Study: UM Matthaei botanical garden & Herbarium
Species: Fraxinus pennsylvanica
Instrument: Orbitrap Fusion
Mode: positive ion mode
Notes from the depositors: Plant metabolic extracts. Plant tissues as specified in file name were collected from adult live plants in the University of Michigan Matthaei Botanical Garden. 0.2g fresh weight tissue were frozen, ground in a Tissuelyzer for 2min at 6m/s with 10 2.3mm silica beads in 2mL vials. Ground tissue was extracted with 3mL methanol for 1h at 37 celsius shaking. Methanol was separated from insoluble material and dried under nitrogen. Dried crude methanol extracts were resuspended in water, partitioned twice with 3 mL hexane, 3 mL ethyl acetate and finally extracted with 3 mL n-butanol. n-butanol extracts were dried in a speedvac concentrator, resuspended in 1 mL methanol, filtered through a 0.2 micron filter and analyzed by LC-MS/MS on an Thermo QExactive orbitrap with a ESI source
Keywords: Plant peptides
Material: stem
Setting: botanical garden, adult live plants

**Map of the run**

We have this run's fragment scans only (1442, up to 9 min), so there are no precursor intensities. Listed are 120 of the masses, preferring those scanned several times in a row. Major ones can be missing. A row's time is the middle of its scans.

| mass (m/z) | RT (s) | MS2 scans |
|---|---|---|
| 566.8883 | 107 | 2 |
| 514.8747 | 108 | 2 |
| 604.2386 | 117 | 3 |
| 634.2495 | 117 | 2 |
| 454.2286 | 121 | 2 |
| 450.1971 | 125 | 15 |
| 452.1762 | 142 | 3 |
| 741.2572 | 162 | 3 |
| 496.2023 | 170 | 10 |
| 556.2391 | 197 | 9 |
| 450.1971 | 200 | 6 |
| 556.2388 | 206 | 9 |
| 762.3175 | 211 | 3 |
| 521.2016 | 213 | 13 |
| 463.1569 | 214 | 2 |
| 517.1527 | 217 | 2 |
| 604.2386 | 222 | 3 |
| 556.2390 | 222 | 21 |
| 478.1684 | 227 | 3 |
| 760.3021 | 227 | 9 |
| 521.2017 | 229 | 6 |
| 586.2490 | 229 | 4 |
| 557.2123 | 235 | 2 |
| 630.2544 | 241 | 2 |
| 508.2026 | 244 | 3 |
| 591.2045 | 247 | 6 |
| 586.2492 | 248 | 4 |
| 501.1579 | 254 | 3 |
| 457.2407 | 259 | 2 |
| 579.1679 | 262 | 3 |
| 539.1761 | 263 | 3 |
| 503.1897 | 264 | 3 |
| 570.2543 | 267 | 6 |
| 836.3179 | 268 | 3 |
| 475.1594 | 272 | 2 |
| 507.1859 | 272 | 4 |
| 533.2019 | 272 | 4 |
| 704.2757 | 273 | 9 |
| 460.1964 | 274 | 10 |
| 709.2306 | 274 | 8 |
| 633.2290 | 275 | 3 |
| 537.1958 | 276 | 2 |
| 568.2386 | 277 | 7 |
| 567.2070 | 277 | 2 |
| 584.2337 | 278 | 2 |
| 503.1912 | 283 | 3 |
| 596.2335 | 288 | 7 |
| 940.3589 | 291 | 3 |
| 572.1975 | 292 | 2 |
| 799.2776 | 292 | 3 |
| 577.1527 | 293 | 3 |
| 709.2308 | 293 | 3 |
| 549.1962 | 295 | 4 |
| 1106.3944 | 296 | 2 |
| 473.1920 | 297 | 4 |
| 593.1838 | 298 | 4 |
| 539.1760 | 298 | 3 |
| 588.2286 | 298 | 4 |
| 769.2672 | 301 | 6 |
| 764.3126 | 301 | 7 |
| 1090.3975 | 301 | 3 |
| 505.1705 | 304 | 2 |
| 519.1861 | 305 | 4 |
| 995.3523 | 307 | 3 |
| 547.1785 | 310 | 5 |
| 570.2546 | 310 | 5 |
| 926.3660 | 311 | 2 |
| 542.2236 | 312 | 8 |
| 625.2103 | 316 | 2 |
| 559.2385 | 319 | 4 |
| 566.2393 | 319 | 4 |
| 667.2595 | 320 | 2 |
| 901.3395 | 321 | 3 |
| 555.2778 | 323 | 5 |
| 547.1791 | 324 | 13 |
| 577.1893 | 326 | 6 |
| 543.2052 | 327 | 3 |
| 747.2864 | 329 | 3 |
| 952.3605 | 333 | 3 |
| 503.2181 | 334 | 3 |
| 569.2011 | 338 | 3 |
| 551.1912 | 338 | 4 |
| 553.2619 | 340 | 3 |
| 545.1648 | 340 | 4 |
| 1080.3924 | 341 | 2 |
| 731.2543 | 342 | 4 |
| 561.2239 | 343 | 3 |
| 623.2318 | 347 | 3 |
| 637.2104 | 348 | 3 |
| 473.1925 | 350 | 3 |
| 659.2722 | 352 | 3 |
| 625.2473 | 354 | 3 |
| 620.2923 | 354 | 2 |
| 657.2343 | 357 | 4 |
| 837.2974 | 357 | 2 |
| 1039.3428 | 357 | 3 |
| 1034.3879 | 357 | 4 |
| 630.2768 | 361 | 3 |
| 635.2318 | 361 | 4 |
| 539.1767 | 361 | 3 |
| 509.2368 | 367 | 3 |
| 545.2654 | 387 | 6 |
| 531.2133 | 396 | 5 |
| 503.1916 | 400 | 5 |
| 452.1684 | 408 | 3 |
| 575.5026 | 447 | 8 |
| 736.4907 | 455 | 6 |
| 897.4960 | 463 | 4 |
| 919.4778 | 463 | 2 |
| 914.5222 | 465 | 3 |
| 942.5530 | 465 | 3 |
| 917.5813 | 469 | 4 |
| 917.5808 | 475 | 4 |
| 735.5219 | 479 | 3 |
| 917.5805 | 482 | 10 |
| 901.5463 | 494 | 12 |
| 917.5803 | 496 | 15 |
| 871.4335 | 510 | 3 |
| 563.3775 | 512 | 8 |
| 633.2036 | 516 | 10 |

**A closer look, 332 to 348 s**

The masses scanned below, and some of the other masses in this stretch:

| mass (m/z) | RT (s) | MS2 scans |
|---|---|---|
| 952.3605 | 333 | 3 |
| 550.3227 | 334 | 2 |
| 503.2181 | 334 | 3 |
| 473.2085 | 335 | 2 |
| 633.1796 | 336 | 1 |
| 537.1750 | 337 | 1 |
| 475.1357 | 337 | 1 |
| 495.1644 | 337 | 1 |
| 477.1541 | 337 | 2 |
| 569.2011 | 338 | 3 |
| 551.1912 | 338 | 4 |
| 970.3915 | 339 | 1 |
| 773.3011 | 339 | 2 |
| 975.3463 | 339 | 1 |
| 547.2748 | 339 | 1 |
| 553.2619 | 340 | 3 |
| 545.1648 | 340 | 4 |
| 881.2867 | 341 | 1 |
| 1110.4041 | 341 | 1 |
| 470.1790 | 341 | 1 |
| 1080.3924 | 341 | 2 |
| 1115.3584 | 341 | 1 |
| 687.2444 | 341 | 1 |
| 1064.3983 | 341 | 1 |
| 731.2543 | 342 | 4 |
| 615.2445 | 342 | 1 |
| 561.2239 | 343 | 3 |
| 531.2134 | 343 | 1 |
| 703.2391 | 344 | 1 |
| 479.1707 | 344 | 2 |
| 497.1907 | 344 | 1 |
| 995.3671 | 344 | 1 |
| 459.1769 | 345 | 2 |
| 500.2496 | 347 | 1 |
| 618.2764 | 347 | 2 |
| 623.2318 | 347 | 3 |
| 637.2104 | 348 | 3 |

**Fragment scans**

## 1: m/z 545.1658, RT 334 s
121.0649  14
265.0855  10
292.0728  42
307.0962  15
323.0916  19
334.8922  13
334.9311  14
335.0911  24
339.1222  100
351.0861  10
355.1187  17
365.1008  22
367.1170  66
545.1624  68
Best ion formula, uncertain: C27H29O12+. Confidence 0.75.
Fragment ions: 121.0649 C8H9O+ | 265.0855 C17H13O3+ | 292.0728 C18H12O4+• | 307.0962 C19H15O4+ | 323.0916 C19H15O5+ | 335.0911 C20H15O5+ | 339.1222 C20H19O5+ | 351.0861 C20H15O6+ | 365.1008 C21H17O6+ | 367.1170 C21H19O6+ | 545.1624 precursor

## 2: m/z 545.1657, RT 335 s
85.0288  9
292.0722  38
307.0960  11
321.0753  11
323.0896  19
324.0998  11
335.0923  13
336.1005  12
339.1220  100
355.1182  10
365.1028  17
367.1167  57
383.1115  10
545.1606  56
Neutral losses: C6H10O5 to 383.1115, C6H12O6 to 365.1028. Fragments with one fitting formula: 85.0288 C4H5O2+. Formula: undetermined. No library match.

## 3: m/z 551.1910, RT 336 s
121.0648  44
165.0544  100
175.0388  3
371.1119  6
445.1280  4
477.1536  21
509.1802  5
Best ion formula, uncertain: C30H31O10+. Confidence 0.50.
Fragment ions: 121.0648 C8H9O+ | 165.0544 C9H9O3+ | 371.1119 C20H19O7+ | 445.1280 C26H21O7+ | 477.1536 C27H25O8+ | 509.1802 C28H29O9+

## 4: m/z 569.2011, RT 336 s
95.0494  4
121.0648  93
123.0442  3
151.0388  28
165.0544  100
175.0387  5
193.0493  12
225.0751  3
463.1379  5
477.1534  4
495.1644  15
Best ion formula, uncertain: C30H33O11+. Confidence 0.82.
Fragment ions: 121.0648 C8H9O+ | 151.0388 C8H7O3+ | 165.0544 C9H9O3+ | 175.0387 C10H7O3+ | 193.0493 C10H9O4+ | 463.1379 C26H23O8+ | 477.1534 C27H25O8+ | 495.1644 C27H27O9+

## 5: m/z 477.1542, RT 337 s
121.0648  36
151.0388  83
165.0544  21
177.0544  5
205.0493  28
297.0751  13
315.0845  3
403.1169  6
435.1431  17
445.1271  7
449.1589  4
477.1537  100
Neutral losses: C2H2O to 435.1431. Tentative formulas, best first: C27H25O8+ 0.87. Under C27H25O8+: fragment formulas: 449.1589 C26H25O7+, 445.1271 C26H21O7+, 435.1431 C25H23O7+, 403.1169 C24H19O6+, 297.0751 C17H13O5+, 205.0493 C11H9O4+, 177.0544 C10H9O3+, 165.0544 C9H9O3+, 151.0388 C8H7O3+, 121.0648 C8H9O+. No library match.

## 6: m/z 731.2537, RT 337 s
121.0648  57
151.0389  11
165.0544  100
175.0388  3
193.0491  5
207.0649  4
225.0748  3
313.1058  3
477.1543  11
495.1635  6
Best ion formula, uncertain: C36H43O16+. Confidence 0.69.
Fragment ions: 121.0648 C8H9O+ | 151.0389 C8H7O3+ | 165.0544 C9H9O3+ | 193.0491 C10H9O4+ | 477.1543 C27H25O8+ | 495.1635 C27H27O9+

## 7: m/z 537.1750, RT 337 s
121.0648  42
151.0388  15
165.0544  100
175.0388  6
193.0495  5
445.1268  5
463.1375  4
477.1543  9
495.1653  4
Best ion formula, uncertain: C29H29O10+. Confidence 0.51.
Fragment ions: 121.0648 C8H9O+ | 151.0388 C8H7O3+ | 165.0544 C9H9O3+ | 175.0388 C10H7O3+ | 193.0495 C10H9O4+ | 445.1268 C26H21O7+ | 463.1375 C26H23O8+ | 477.1543 C27H25O8+

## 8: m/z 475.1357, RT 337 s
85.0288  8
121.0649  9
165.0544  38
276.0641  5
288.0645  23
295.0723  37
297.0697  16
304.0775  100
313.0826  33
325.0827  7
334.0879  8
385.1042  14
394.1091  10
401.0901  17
Neutral losses: C6H10O5 to 313.0826, C6H12O6 to 295.0723. Fragments with one fitting formula: 121.0649 C8H9O+, 85.0288 C4H5O2+. Formula: undetermined. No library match.

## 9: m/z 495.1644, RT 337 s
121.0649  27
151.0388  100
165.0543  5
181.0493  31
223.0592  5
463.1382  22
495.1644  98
Level 4: C27H27O9+.
Fragment ions: 121.0649 C8H9O+ | 151.0388 C8H7O3+ | 165.0543 C9H9O3+ | 181.0493 C9H9O4+ | 223.0592 C11H11O5+ | 463.1382 C26H23O8+ | 495.1644 precursor

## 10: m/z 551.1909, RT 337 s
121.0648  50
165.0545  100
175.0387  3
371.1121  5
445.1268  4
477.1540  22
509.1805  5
Best ion formula, uncertain: C30H31O10+. Confidence 0.50.
Fragment ions: 121.0648 C8H9O+ | 165.0545 C9H9O3+ | 371.1121 C20H19O7+ | 445.1268 C26H21O7+ | 477.1540 C27H25O8+ | 509.1805 C28H29O9+

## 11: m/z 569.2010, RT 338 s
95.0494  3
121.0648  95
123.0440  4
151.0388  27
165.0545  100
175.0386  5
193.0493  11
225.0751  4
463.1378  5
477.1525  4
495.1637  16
Best ion formula, uncertain: C30H33O11+. Confidence 0.82.
Fragment ions: 121.0648 C8H9O+ | 151.0388 C8H7O3+ | 165.0545 C9H9O3+ | 175.0386 C10H7O3+ | 193.0493 C10H9O4+ | 463.1378 C26H23O8+ | 477.1525 C27H25O8+ | 495.1637 C27H27O9+

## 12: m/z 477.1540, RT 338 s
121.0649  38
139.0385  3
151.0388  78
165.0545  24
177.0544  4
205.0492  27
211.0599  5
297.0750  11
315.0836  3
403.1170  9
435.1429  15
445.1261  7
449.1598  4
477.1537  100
Neutral losses: C2H2O to 435.1429. Tentative formulas, best first: C27H25O8+ 0.83. Under C27H25O8+: peaks explained: 449.1598 C26H25O7+, 435.1429 C25H23O7+, 403.1170 C24H19O6+, 297.0750 C17H13O5+, 211.0599 C10H11O5+, 205.0492 C11H9O4+, 177.0544 C10H9O3+, 165.0545 C9H9O3+, 151.0388 C8H7O3+, 121.0649 C8H9O+. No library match.

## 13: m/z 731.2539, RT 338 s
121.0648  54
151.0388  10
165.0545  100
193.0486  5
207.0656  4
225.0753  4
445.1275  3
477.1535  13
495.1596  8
Best ion formula, uncertain: C36H43O16+. Confidence 0.69.
Fragment ions: 121.0648 C8H9O+ | 151.0388 C8H7O3+ | 165.0545 C9H9O3+ | 193.0486 C10H9O4+ | 207.0656 C11H11O4+ | 225.0753 C11H13O5+ | 477.1535 C27H25O8+

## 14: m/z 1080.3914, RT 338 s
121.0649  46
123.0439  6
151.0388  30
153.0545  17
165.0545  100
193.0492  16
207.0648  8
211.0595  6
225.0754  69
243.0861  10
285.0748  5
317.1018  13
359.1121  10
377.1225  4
Fragments with one fitting formula: 153.0545 C8H9O3+, 123.0439 C7H7O2+, 121.0649 C8H9O+. Formula: undetermined. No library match.

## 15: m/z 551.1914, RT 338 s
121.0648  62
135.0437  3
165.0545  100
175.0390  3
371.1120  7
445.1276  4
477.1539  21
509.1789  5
Best ion formula, uncertain: C30H31O10+. Confidence 0.50.
Fragment ions: 121.0648 C8H9O+ | 165.0545 C9H9O3+ | 371.1120 C20H19O7+ | 445.1276 C26H21O7+ | 477.1539 C27H25O8+ | 509.1789 C28H29O9+

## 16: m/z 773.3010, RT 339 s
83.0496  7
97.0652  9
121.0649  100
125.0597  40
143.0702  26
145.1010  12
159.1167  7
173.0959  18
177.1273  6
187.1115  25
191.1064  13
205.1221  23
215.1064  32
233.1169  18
Fragments with one fitting formula: 159.1167 C12H15+, 145.1010 C11H13+, 143.0702 C7H11O3+, 125.0597 C7H9O2+, 121.0649 C8H9O+, 97.0652 C6H9O+, 83.0496 C5H7O+. Formula: undetermined. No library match.

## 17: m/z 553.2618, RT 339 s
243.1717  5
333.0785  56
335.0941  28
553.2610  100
Likely formula C26H42O11 ([M+Na]+, ion C26H42NaO11+). Confidence 0.98. Likely class: Prenol lipids.
Fragment ions: 243.1717 C15H24NaO+ | 333.0785 C11H18NaO10+ | 335.0941 C11H20NaO10+ | 553.2610 precursor

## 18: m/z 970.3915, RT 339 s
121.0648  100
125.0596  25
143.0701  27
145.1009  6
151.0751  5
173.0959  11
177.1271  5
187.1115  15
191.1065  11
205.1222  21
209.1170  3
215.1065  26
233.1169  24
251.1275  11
Fragments with one fitting formula: 145.1009 C11H13+, 143.0701 C7H11O3+, 125.0596 C7H9O2+, 121.0648 C8H9O+. Formula: undetermined. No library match.

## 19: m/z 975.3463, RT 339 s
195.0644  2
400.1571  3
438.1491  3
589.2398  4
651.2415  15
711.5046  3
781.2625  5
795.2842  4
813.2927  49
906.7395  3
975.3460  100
Neutral losses: C6H10O5 to 813.2927, C12H20O10 to 651.2415. Formula: undetermined. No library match.

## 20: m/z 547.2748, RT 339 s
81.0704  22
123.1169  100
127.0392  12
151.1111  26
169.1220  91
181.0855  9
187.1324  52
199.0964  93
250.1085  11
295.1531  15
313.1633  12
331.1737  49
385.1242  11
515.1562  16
Likely formula C26H42O12 ([M+H]+, ion C26H43O12+). Confidence 0.93. Likely class: Prenol lipids.
Fragment ions: 81.0704 C6H9+ | 123.1169 C9H15+ | 127.0392 C6H7O3+ | 151.1111 C10H15O+ | 169.1220 C10H17O2+ | 181.0855 C10H13O3+ | 187.1324 C10H19O3+ | 199.0964 C10H15O4+ | 295.1531 C16H23O5+ | 313.1633 C16H25O6+ | 331.1737 C16H27O7+

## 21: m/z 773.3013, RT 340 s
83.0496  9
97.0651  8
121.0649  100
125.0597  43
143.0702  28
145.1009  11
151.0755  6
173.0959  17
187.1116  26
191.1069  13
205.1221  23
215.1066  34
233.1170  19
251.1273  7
Fragments with one fitting formula: 151.0755 C9H11O2+, 145.1009 C11H13+, 143.0702 C7H11O3+, 125.0597 C7H9O2+, 121.0649 C8H9O+, 97.0651 C6H9O+, 83.0496 C5H7O+. Formula: undetermined. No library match.

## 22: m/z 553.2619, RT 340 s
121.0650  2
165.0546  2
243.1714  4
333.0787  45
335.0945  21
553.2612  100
Likely formula C26H42O11 ([M+Na]+, ion C26H42NaO11+). Confidence 0.98. Likely class: Prenol lipids.
Fragment ions: 243.1714 C15H24NaO+ | 333.0787 C11H18NaO10+ | 335.0945 C11H20NaO10+ | 553.2612 precursor

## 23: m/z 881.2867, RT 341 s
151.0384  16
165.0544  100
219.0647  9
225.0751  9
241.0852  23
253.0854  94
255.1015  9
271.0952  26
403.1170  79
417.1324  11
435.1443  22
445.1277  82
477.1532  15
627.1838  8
Fragments with one fitting formula: 151.0384 C8H7O3+. Formula: undetermined. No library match.

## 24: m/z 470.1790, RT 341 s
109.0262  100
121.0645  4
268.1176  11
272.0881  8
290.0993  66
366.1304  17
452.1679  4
Tentative formulas, best first: C23H29NNaO8+ 0.63. Top candidate: [M+Na]+ of C23H29NO8. Under C23H29NNaO8+: fragment formulas: 452.1679 C23H27NNaO7+, 366.1304 C19H21NNaO5+, 290.0993 C13H17NNaO5+, 272.0881 C13H15NNaO4+, 268.1176 C13H18NO5+, 109.0262 C4H6NaO2+. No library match.

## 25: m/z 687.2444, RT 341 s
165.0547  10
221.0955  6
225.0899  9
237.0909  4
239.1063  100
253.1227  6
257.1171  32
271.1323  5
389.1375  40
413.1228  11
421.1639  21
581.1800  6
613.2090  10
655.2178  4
Best ion formula, uncertain: C38H39O12+. Confidence 0.55.
Fragment ions: 165.0547 C9H9O3+ | 221.0955 C16H13O+ | 225.0899 C15H13O2+ | 239.1063 C16H15O2+ | 253.1227 C17H17O2+ | 257.1171 C16H17O3+ | 271.1323 C17H19O3+ | 389.1375 C24H21O5+ | 413.1228 C22H21O8+ | 421.1639 C25H25O6+ | 581.1800 C34H29O9+ | 655.2178 C37H35O11+

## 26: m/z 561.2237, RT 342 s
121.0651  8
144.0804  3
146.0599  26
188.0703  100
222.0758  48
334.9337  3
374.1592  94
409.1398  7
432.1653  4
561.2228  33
Fragments with one fitting formula: 121.0651 C8H9O+. Tentative formulas, best first: C31H33N2O8+ 0.19. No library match.

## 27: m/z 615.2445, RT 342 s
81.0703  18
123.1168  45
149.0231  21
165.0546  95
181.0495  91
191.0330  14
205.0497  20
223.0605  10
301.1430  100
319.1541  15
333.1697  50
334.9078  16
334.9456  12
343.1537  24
Likely formula C32H38O12 ([M+H]+, ion C32H39O12+). This scan alone may not settle the call. Confidence 0.70.
Fragment ions: 81.0703 C6H9+ | 123.1168 C9H15+ | 149.0231 C8H5O3+ | 165.0546 C9H9O3+ | 181.0495 C9H9O4+ | 191.0330 C10H7O4+ | 205.0497 C11H9O4+ | 223.0605 C11H11O5+ | 301.1430 C18H21O4+ | 319.1541 C18H23O5+ | 333.1697 C19H25O5+ | 343.1537 C20H23O5+

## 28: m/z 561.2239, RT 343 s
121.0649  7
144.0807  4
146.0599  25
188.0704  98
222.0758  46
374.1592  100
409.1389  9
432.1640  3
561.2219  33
Fragments with one fitting formula: 121.0649 C8H9O+. Tentative formulas, best first: C31H33N2O8+ 0.15. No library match.

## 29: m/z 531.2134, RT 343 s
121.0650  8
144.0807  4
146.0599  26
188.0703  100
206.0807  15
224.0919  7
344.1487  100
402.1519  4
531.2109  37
Fragments with one fitting formula: 121.0650 C8H9O+. Tentative formulas, best first: C30H31N2O7+ 0.11. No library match.

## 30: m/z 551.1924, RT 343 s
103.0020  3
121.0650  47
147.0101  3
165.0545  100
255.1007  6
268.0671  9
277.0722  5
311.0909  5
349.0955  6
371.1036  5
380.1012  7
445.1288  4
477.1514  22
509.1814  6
Best ion formula, uncertain: C30H31O10+. Confidence 0.50.
Fragment ions: 121.0650 C8H9O+ | 165.0545 C9H9O3+ | 255.1007 C16H15O3+ | 311.0909 C18H15O5+ | 509.1814 C28H29O9+

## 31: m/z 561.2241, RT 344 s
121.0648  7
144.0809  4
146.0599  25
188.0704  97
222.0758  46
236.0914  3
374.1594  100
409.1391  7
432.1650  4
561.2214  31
Fragments with one fitting formula: 121.0648 C8H9O+. Tentative formulas, best first: C31H33N2O8+ 0.09. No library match.

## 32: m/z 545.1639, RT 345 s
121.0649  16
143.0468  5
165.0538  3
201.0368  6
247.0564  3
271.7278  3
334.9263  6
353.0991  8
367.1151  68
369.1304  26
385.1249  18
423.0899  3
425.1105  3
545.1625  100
Likely formula C25H30O12 ([M+Na]+, ion C25H30NaO12+). Confidence 0.89. Likely class: Prenol lipids.
Fragment ions: 121.0649 C8H9O+ | 143.0468 C8H8NaO+ | 165.0538 C9H9O3+ | 201.0368 C6H10NaO6+ | 353.0991 C18H18NaO6+ | 367.1151 C19H20NaO6+ | 369.1304 C19H22NaO6+ | 385.1249 C19H22NaO7+ | 423.0899 C17H20NaO11+ | 545.1625 precursor

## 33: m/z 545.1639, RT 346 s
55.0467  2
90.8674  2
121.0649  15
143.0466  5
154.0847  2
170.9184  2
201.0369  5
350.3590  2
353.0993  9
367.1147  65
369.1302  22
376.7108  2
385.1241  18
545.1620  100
Likely formula C25H30O12 ([M+Na]+, ion C25H30NaO12+). Confidence 0.90. Likely class: Prenol lipids.
Fragment ions: 121.0649 C8H9O+ | 143.0466 C8H8NaO+ | 201.0369 C6H10NaO6+ | 353.0993 C18H18NaO6+ | 367.1147 C19H20NaO6+ | 369.1302 C19H22NaO6+ | 385.1241 C19H22NaO7+ | 545.1620 precursor

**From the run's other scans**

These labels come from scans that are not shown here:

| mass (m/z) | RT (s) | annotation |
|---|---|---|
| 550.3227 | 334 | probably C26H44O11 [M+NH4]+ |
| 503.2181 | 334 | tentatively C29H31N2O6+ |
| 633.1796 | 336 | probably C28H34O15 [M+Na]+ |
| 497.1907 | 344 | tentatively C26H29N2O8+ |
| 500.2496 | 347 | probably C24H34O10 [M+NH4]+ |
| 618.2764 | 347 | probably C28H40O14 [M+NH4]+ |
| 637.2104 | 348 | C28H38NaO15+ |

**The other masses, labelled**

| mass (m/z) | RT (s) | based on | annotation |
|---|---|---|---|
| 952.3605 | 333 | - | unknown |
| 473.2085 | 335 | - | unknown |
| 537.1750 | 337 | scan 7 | tentatively C29H29O10+ |
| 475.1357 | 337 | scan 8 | unknown |
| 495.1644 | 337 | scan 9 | C27H27O9+ |
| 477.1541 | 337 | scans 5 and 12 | unknown |
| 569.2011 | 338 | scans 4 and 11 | tentatively C30H33O11+ |
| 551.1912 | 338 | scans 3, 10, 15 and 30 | tentatively C30H31O10+ |
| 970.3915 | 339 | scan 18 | unknown |
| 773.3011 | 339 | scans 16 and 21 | unknown |
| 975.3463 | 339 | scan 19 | unknown |
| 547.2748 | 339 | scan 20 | probably C26H42O12 [M+H]+ |
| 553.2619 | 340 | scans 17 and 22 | probably C26H42O11 [M+Na]+ |
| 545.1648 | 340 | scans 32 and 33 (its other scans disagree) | probably C25H30O12 [M+Na]+ |
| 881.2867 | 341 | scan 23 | unknown |
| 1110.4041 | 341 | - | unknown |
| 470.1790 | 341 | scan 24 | unknown |
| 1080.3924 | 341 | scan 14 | unknown |
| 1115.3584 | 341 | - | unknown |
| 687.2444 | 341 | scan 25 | tentatively C38H39O12+ |
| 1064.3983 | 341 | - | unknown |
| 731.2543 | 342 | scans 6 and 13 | tentatively C36H43O16+ |
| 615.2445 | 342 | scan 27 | probably C32H38O12 [M+H]+ |
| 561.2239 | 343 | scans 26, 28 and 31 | unknown |
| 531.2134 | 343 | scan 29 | unknown |
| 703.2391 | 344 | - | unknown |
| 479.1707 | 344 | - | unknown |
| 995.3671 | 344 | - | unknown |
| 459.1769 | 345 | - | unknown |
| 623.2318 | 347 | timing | probably [M+Na]+ of the molecule that gives 618.2764 (C28H40O14) |

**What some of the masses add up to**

- At 347 s, 2 masses probably come from one molecule, C28H40O14: 618.2764 [M+NH4]+ and 623.2318 [M+Na]+.